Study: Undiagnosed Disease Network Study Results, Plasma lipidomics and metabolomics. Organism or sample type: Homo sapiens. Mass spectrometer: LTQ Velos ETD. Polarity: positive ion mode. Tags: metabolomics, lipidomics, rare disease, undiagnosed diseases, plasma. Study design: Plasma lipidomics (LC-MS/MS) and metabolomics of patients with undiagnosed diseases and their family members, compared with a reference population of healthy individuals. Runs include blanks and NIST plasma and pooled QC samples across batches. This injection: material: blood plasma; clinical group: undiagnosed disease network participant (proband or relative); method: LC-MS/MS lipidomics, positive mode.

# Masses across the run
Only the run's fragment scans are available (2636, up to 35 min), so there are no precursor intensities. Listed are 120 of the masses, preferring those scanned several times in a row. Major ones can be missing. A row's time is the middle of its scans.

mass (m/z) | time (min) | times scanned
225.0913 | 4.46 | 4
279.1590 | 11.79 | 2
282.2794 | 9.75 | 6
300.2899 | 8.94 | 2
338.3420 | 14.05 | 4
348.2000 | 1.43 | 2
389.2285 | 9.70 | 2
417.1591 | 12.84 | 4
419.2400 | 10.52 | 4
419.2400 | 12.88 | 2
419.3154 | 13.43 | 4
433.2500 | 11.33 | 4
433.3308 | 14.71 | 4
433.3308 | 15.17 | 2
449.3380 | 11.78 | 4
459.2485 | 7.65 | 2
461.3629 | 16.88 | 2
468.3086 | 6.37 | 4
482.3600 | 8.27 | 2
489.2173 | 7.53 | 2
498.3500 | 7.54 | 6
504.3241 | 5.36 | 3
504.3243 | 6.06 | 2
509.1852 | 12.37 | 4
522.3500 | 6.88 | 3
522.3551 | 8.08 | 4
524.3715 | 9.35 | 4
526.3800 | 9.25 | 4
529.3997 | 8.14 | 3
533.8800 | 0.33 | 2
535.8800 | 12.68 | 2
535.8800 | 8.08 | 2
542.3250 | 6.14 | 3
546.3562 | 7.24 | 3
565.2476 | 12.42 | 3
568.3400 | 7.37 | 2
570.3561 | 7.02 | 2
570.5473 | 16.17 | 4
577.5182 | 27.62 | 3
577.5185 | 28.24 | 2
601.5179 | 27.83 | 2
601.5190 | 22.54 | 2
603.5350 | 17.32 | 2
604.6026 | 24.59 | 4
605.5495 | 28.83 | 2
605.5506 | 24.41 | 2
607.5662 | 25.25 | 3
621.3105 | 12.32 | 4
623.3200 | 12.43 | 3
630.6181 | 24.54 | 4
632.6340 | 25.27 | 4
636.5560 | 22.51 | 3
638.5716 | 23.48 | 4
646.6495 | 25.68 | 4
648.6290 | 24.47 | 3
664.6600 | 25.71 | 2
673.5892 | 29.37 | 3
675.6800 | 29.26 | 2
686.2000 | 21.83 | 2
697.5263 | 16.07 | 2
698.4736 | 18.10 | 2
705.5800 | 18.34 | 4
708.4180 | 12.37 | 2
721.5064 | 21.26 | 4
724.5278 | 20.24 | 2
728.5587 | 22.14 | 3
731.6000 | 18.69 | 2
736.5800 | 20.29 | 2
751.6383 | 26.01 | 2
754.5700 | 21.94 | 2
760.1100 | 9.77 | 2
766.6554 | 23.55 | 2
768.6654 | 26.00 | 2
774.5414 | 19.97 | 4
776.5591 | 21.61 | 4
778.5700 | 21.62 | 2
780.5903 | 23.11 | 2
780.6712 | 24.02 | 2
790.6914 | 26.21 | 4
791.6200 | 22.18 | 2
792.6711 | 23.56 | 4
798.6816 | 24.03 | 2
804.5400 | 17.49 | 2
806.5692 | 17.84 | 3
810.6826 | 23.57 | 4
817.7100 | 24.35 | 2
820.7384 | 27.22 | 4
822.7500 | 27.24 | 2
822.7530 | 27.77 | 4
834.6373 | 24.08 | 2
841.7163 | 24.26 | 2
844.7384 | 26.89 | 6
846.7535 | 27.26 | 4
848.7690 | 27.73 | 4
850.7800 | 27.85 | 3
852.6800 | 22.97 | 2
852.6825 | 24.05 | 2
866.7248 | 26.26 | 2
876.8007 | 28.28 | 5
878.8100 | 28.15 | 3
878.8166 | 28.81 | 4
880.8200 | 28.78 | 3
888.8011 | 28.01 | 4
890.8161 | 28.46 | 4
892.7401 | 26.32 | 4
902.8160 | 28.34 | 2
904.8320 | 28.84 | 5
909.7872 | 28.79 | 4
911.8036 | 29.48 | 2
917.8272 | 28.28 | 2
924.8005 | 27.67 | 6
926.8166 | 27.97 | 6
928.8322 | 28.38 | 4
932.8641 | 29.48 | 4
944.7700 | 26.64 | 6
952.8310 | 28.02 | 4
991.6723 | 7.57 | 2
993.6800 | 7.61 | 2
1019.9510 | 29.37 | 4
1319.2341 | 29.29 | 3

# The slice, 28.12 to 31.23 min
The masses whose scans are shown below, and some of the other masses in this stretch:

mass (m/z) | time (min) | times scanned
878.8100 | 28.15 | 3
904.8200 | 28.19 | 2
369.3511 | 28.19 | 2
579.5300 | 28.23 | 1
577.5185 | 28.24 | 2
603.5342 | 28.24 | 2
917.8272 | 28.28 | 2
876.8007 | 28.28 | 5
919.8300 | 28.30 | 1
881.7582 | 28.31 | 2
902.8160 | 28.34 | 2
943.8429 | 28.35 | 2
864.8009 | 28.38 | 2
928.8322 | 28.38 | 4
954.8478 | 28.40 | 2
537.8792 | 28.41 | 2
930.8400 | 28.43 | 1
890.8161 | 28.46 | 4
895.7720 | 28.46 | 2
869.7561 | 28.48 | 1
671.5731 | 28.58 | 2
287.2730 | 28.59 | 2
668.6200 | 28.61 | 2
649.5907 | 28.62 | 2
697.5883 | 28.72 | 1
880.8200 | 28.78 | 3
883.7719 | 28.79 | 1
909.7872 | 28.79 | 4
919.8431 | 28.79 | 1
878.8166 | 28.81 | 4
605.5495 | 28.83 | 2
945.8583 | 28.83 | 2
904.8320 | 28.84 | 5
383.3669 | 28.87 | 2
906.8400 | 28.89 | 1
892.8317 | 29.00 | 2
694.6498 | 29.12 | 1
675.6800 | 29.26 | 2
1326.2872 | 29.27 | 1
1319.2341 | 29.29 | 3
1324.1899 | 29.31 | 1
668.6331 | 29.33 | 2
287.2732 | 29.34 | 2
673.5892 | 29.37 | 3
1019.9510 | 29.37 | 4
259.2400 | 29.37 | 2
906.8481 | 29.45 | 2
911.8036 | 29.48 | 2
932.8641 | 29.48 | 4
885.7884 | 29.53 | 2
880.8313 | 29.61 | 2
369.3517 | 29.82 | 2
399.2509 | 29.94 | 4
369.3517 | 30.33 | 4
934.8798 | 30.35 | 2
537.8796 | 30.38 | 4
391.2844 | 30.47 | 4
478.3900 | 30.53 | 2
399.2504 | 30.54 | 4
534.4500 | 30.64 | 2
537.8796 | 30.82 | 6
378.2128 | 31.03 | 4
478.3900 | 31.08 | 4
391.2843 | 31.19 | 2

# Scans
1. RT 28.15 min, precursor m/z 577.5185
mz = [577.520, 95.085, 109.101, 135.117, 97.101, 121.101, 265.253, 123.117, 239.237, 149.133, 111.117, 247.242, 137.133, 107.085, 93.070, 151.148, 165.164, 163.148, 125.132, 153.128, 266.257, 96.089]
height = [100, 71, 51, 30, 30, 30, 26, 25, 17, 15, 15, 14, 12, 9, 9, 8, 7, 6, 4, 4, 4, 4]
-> The ion is C37H69O4+. Estimated probability 1.00. Likely class: Glycerolipids.
Fragment ions: 93.070 C7H9+; 95.085 C7H11+; 97.101 C7H13+; 107.085 C8H11+; 109.101 C8H13+; 111.117 C8H15+; 121.101 C9H13+; 123.117 C9H15+; 125.132 C9H17+; 135.117 C10H15+; 137.133 C10H17+; 149.133 C11H17+; 151.148 C11H19+; 153.128 C10H17O+; 163.148 C12H19+; 165.164 C12H21+; 239.237 C16H31O+; 247.242 C18H31+; 265.253 C18H33O+; 577.520 precursor

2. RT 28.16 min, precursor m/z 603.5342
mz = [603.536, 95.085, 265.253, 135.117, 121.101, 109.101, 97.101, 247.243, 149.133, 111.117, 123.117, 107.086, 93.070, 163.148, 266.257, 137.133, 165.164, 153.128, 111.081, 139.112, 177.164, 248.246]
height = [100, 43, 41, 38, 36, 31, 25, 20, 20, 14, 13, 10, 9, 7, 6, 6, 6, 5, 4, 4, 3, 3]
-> The ion is C39H71O4+. Estimated probability 1.00. Likely class: Glycerolipids.
Fragment ions: 93.070 C7H9+; 95.085 C7H11+; 97.101 C7H13+; 107.086 C8H11+; 109.101 C8H13+; 111.081 C7H11O+; 111.117 C8H15+; 121.101 C9H13+; 123.117 C9H15+; 135.117 C10H15+; 137.133 C10H17+; 139.112 C9H15O+; 149.133 C11H17+; 153.128 C10H17O+; 163.148 C12H19+; 165.164 C12H21+; 177.164 C13H21+; 247.243 C18H31+; 265.253 C18H33O+; 603.536 precursor

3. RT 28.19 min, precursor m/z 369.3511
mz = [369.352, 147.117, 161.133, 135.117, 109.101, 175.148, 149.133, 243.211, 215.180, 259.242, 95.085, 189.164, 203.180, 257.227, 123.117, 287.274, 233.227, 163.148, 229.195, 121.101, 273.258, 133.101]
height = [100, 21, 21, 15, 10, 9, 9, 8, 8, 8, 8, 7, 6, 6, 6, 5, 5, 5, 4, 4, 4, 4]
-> The ion is C27H45+. Estimated probability 1.00. Likely class: Steroids and steroid derivatives.
Fragment ions: 95.085 C7H11+; 109.101 C8H13+; 121.101 C9H13+; 123.117 C9H15+; 133.101 C10H13+; 135.117 C10H15+; 147.117 C11H15+; 149.133 C11H17+; 161.133 C12H17+; 163.148 C12H19+; 175.148 C13H19+; 189.164 C14H21+; 203.180 C15H23+; 215.180 C16H23+; 229.195 C17H25+; 233.227 C17H29+; 243.211 C18H27+; 257.227 C19H29+; 259.242 C19H31+; 273.258 C20H33+ (C7H12 lost); 287.274 C21H35+ (C6H10 lost); 369.352 precursor

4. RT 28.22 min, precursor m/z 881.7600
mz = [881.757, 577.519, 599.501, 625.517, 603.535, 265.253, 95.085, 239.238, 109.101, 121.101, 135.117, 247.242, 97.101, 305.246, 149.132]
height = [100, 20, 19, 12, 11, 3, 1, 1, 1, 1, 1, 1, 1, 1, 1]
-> Ion C55H102NaO6+, likely [M+Na]+ of C55H102O6; structure open. Estimated probability 0.98. Likely class: Glycerolipids.
Fragment ions: 95.085 C7H11+; 109.101 C8H13+; 121.101 C9H13+; 135.117 C10H15+; 239.238 C16H31O+; 265.253 C18H33O+; 625.517 C39H70NaO4+; 881.757 precursor

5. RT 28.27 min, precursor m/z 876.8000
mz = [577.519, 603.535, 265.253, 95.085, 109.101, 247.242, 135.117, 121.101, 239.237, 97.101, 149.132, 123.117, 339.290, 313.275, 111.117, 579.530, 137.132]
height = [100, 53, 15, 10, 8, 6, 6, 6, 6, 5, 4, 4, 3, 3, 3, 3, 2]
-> Appears at about the same time as scan 4, and the two masses fit one molecule, C55H102O6, as [M+Na]+ there and [M+NH4]+ here. Lipid: TG 52:2 (C55H102O6, [M+NH4]+). Sum composition; the individual chains are not resolved.
Fragment ions: 95.085 C7H11+; 97.101 C7H13+; 109.101 C8H13+; 121.101 C9H13+; 135.117 C10H15+; 149.132 C11H17+; 239.237 C16H31O+; 247.242 C18H31+; 265.253 C18H33O+; 577.519 C37H69O4+; 603.535 C39H71O4+

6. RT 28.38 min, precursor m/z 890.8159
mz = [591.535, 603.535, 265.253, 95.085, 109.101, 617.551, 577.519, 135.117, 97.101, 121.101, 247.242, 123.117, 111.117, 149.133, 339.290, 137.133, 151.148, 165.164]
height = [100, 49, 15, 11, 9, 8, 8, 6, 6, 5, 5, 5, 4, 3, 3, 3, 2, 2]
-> Level 3: TG 53:2 | C56H104O6 | [M+NH4]+. Sum composition; the individual chains are not resolved.
Fragment ions: 95.085 C7H11+; 97.101 C7H13+; 109.101 C8H13+; 121.101 C9H13+; 123.117 C9H15+; 135.117 C10H15+; 247.242 C18H31+; 265.253 C18H33O+; 577.519 C37H69O4+; 591.535 C38H71O4+; 603.535 C39H71O4+; 617.551 C40H73O4+

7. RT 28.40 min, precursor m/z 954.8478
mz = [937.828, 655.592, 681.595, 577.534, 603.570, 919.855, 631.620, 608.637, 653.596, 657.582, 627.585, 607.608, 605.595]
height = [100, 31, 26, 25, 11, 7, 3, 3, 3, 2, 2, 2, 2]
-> Tentative composition C61H112NO6+. A better scan would help confirm this.

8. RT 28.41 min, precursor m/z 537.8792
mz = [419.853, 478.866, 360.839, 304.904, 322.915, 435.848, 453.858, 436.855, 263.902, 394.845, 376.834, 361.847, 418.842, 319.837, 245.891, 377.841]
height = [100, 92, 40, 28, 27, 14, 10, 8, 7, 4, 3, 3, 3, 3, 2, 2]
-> Likely inorganic or metal-containing ion. Estimated probability 0.80.

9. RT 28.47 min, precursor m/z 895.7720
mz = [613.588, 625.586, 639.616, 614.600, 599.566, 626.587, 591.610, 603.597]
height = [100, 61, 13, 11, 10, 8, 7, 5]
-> Elutes with scan 6, and the two masses fit one molecule, C56H104O6, as [M+NH4]+ there and [M+Na]+ here. The ion is then C56H104NaO6+.
Fragment ions: 591.610 C40H79O2+; 613.588 C40H78NaO2+

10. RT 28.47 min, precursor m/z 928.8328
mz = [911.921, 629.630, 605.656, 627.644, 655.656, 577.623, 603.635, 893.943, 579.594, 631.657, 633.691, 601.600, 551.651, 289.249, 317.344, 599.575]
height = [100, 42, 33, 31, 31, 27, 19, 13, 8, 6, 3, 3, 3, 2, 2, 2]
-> Tentative composition C59H110NO6+.

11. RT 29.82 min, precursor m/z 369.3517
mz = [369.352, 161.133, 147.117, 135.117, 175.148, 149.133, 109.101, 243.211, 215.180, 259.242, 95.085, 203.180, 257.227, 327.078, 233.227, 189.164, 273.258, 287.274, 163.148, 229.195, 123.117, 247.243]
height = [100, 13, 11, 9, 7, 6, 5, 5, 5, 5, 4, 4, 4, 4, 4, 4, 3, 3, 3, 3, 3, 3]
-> The ion is C27H45+. Estimated probability 1.00. Likely class: Steroids and steroid derivatives.
Fragment ions: 95.085 C7H11+; 109.101 C8H13+; 123.117 C9H15+; 135.117 C10H15+; 147.117 C11H15+; 149.133 C11H17+; 161.133 C12H17+; 163.148 C12H19+; 175.148 C13H19+; 189.164 C14H21+; 203.180 C15H23+; 215.180 C16H23+; 229.195 C17H25+; 233.227 C17H29+; 243.211 C18H27+; 247.243 C18H31+; 257.227 C19H29+; 259.242 C19H31+; 273.258 C20H33+ (C7H12 lost); 287.274 C21H35+ (C6H10 lost); 369.352 precursor

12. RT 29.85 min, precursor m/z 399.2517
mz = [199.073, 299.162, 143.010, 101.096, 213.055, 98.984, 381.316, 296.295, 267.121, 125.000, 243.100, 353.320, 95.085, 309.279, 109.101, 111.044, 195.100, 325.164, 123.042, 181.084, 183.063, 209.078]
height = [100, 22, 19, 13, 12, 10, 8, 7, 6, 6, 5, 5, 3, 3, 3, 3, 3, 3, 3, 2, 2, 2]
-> Formula C18H39O7P, ion [M+H]+. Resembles Tri(butoxyethyl)phosphate (CCCCOCCOP(=O)(OCCOCCCC)OCCOCCCC) but not peak for peak; possibly an isomer.
Fragment ions: 98.984 H4O4P+; 101.096 C6H13O+; 125.000 C2H6O4P+; 143.010 C2H8O5P+; 199.073 C6H16O5P+; 243.100 C8H20O6P+; 299.162 C12H28O6P+

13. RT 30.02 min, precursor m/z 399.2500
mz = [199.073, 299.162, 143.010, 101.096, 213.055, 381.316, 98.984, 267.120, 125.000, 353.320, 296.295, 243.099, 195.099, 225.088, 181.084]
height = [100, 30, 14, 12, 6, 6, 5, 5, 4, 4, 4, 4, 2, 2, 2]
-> Tentative: Tri(butoxyethyl)phosphate (C18H39O7P, [M+H]+), CCCCOCCOP(=O)(OCCOCCCC)OCCOCCCC, or a close isomer.
Fragment ions: 98.984 H4O4P+; 101.096 C6H13O+; 125.000 C2H6O4P+; 143.010 C2H8O5P+; 199.073 C6H16O5P+; 225.088 C8H18O5P+; 243.099 C8H20O6P+; 299.162 C12H28O6P+

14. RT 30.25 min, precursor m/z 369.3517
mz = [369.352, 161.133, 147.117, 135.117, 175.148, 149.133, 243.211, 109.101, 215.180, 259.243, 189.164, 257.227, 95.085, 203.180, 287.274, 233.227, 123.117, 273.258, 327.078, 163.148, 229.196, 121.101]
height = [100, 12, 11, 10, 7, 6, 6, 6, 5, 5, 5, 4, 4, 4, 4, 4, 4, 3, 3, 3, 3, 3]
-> The ion is C27H45+. Estimated probability 1.00. Likely class: Steroids and steroid derivatives.
Fragment ions: 95.085 C7H11+; 109.101 C8H13+; 121.101 C9H13+; 123.117 C9H15+; 135.117 C10H15+; 147.117 C11H15+; 149.133 C11H17+; 161.133 C12H17+; 163.148 C12H19+; 175.148 C13H19+; 189.164 C14H21+; 203.180 C15H23+; 215.180 C16H23+; 229.196 C17H25+; 233.227 C17H29+; 243.211 C18H27+; 257.227 C19H29+; 259.243 C19H31+; 273.258 C20H33+ (C7H12 lost); 287.274 C21H35+ (C6H10 lost); 369.352 precursor

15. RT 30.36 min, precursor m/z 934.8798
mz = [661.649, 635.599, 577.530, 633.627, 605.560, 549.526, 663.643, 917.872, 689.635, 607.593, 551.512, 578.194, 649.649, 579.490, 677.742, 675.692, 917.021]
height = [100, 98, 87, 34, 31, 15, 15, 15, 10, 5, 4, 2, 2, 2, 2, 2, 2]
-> Ion C59H116NO6+, likely [M+NH4]+ of C59H112O6; structure open. Estimated probability 0.93. Likely class: Glycerolipids.
Fragment ions: 549.526 C36H69O3+; 635.599 C41H79O4+; 661.649 C44H85O3+; 689.635 C44H83NO4+•

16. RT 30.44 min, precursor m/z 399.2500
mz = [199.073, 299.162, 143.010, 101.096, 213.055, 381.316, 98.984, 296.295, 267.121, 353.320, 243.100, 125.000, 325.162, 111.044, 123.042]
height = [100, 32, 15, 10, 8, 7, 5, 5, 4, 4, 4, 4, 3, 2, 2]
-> [M+H]+ of C18H39O7P. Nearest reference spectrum Tri(butoxyethyl)phosphate, C(COCCCC)OP(=O)(OCCOCCCC)OCCOCCCC; the fit is partial, so an isomer is as likely.
Fragment ions: 98.984 H4O4P+; 101.096 C6H13O+; 125.000 C2H6O4P+; 143.010 C2H8O5P+; 199.073 C6H16O5P+; 243.100 C8H20O6P+; 299.162 C12H28O6P+

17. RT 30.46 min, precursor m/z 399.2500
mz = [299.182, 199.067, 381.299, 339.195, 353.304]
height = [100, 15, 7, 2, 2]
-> The ion is C18H40O7P+. A better scan would help confirm this. Some main peaks are unassigned, so the spectrum may be mixed.

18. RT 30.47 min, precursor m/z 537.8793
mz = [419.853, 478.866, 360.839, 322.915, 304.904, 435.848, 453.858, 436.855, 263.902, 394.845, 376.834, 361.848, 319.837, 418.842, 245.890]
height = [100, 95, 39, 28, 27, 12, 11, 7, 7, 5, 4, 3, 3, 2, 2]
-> Likely inorganic or metal-containing ion. Estimated probability 0.80.

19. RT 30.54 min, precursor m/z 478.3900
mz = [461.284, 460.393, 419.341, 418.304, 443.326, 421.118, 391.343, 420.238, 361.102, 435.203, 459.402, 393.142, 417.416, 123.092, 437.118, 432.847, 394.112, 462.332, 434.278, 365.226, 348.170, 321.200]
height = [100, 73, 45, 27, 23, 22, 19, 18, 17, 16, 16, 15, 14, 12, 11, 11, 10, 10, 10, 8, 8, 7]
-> Tentative composition C29H52NO4+. A better scan would help confirm this.

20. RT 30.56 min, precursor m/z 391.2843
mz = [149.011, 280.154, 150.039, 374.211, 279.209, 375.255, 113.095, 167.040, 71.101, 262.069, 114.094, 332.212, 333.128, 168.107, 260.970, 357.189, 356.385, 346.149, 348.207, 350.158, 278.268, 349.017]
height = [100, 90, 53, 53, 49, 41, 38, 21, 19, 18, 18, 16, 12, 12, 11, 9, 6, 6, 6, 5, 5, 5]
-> The ion is C24H39O4+. A better scan would help confirm this. Some main peaks are unassigned, so the spectrum may be mixed.

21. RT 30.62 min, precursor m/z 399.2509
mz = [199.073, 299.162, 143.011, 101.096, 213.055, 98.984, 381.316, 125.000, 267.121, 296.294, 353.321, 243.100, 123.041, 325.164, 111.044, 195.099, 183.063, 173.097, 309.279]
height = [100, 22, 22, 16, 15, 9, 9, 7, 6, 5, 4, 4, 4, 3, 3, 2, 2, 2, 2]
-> Tentative: Tri(butoxyethyl)phosphate (C18H39O7P, [M+H]+), C(COCCCC)OP(=O)(OCCOCCCC)OCCOCCCC, or a close isomer.
Fragment ions: 98.984 H4O4P+; 101.096 C6H13O+; 125.000 C2H6O4P+; 143.011 C2H8O5P+; 199.073 C6H16O5P+; 243.100 C8H20O6P+; 299.162 C12H28O6P+

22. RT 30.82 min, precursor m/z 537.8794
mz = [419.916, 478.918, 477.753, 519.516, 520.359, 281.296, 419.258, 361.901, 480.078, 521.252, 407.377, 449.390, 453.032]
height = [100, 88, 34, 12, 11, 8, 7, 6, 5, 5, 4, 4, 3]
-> Likely inorganic or metal-containing ion. A better scan would help confirm this. Estimated probability 0.78.

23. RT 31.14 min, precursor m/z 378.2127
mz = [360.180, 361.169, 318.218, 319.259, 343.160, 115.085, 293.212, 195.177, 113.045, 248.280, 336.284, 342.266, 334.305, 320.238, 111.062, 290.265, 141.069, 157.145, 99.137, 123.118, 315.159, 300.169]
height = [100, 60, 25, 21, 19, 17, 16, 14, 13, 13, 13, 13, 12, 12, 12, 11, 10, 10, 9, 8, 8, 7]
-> Small ions: 157.145 C7H17N4+, 141.069 C11H9+.

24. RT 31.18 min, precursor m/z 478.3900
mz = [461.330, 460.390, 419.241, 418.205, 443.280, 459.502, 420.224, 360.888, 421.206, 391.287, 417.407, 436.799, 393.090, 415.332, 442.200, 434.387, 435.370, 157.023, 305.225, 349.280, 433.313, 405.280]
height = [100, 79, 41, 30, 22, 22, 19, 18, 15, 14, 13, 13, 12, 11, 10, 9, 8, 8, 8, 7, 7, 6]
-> Tentative composition C29H52NO4+. A better scan would help confirm this.

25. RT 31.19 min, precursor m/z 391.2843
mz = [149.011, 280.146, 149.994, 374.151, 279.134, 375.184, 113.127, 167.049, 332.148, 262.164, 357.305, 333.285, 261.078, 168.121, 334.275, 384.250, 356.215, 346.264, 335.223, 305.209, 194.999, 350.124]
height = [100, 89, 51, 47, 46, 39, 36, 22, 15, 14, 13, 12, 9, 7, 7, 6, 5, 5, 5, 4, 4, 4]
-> The ion is C24H39O4+. A better scan would help confirm this. Some main peaks are unassigned, so the spectrum may be mixed.

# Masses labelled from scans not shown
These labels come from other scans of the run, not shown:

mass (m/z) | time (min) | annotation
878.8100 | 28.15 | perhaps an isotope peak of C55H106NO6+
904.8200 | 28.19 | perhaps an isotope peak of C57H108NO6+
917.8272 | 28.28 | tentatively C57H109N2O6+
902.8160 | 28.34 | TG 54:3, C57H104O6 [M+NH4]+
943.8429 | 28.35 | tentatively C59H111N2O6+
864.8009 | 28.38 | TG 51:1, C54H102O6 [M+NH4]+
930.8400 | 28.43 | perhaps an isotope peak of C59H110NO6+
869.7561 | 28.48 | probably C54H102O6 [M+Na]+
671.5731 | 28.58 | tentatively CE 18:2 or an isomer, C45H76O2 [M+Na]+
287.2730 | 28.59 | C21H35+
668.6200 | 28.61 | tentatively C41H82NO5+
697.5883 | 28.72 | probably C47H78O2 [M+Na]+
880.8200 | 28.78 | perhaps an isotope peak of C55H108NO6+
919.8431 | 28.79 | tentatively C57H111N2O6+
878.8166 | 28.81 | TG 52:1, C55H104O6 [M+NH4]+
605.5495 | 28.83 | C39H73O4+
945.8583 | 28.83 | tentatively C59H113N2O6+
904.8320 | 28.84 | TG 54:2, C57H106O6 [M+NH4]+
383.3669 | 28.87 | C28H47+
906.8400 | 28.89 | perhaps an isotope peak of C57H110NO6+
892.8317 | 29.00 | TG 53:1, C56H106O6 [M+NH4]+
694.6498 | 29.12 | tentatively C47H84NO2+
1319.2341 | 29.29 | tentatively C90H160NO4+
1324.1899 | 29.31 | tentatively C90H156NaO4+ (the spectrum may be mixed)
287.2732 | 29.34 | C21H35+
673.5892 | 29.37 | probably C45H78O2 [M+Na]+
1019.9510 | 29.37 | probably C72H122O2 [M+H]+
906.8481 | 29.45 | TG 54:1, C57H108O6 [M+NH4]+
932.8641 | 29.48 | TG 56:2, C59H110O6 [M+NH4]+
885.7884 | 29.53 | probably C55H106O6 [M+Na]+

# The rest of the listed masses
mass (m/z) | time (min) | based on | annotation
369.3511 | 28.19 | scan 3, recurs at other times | C27H45+ (perhaps background, or a peak's tail)
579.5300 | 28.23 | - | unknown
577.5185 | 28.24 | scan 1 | C37H69O4+
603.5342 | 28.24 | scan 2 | C39H71O4+
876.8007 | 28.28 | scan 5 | TG 52:2, C55H102O6 [M+NH4]+
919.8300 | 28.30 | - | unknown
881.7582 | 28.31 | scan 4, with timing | probably [M+Na]+ of the molecule that gives 876.8007 (TG 52:2)
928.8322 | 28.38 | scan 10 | tentatively C59H110NO6+
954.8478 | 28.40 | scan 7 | tentatively C61H112NO6+
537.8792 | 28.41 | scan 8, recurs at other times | probably an inorganic or metal-containing ion (perhaps background, or a peak's tail)
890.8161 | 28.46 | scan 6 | TG 53:2, C56H104O6 [M+NH4]+
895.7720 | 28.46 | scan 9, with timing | probably [M+Na]+ of the molecule that gives 890.8161 (TG 53:2)
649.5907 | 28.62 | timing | probably [M+H]+ of the molecule that gives 671.5731 (tentatively CE 18:2 or an isomer)
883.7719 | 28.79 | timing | probably [M+Na]+ of the molecule that gives 878.8166 (TG 52:1)
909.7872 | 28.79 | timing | probably [M+Na]+ of the molecule that gives 904.8320 (TG 54:2)
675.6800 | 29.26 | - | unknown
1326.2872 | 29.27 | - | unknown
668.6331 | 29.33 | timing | probably [M+NH4]+ of the molecule that gives 673.5892 (C45H78O2)
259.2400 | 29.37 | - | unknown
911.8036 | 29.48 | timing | probably [M+Na]+ of the molecule that gives 906.8481 (TG 54:1)
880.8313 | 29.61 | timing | probably [M+NH4]+ of the molecule that gives 885.7884 (C55H106O6)
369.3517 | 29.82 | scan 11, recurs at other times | C27H45+ (perhaps background, or a peak's tail)
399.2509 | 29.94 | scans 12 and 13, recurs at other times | tentatively Tri(butoxyethyl)phosphate or an isomer, C18H39O7P [M+H]+, usually a lab contaminant (perhaps background, or a peak's tail)
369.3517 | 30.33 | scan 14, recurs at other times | C27H45+ (perhaps background, or a peak's tail)
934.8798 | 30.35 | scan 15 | probably C59H112O6 [M+NH4]+
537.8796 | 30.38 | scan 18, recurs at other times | probably an inorganic or metal-containing ion (perhaps background, or a peak's tail)
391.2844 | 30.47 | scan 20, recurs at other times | probably C24H39O4+ (the spectrum may be mixed) (perhaps background, or a peak's tail)
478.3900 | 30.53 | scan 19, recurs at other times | tentatively C29H52NO4+ (perhaps background, or a peak's tail)
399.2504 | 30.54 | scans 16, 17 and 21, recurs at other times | tentatively Tri(butoxyethyl)phosphate or an isomer, C18H39O7P [M+H]+, usually a lab contaminant (perhaps background, or a peak's tail)
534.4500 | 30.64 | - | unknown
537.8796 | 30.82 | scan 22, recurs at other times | probably an inorganic or metal-containing ion (perhaps background, or a peak's tail)
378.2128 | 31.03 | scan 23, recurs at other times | unknown (perhaps background, or a peak's tail)
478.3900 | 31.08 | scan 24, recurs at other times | tentatively C29H52NO4+ (perhaps background, or a peak's tail)
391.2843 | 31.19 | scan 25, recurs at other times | probably C24H39O4+ (the spectrum may be mixed) (perhaps background, or a peak's tail)

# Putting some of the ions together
- At 28.28 min, 2 masses probably come from one molecule, TG 52:2 (C55H102O6): 876.8007 [M+NH4]+ and 881.7582 [M+Na]+.
- At 28.46 min, 2 masses probably come from one molecule, TG 53:2 (C56H104O6): 890.8161 [M+NH4]+ and 895.7720 [M+Na]+.
- At 28.58 min, 2 masses probably come from one molecule, tentatively CE 18:2 or an isomer (C45H76O2): 671.5731 [M+Na]+ and 649.5907 [M+H]+.
- At 28.81 min, 2 masses probably come from one molecule, TG 52:1 (C55H104O6): 878.8166 [M+NH4]+ and 883.7719 [M+Na]+.
- At 28.84 min, 2 masses probably come from one molecule, TG 54:2 (C57H106O6): 904.8320 [M+NH4]+ and 909.7872 [M+Na]+.
- At 29.37 min, 2 masses probably come from one molecule, C45H78O2: 673.5892 [M+Na]+ and 668.6331 [M+NH4]+.
- At 29.45 min, 2 masses probably come from one molecule, TG 54:1 (C57H108O6): 906.8481 [M+NH4]+ and 911.8036 [M+Na]+.
- At 29.53 min, 2 masses probably come from one molecule, C55H106O6: 885.7884 [M+Na]+ and 880.8313 [M+NH4]+.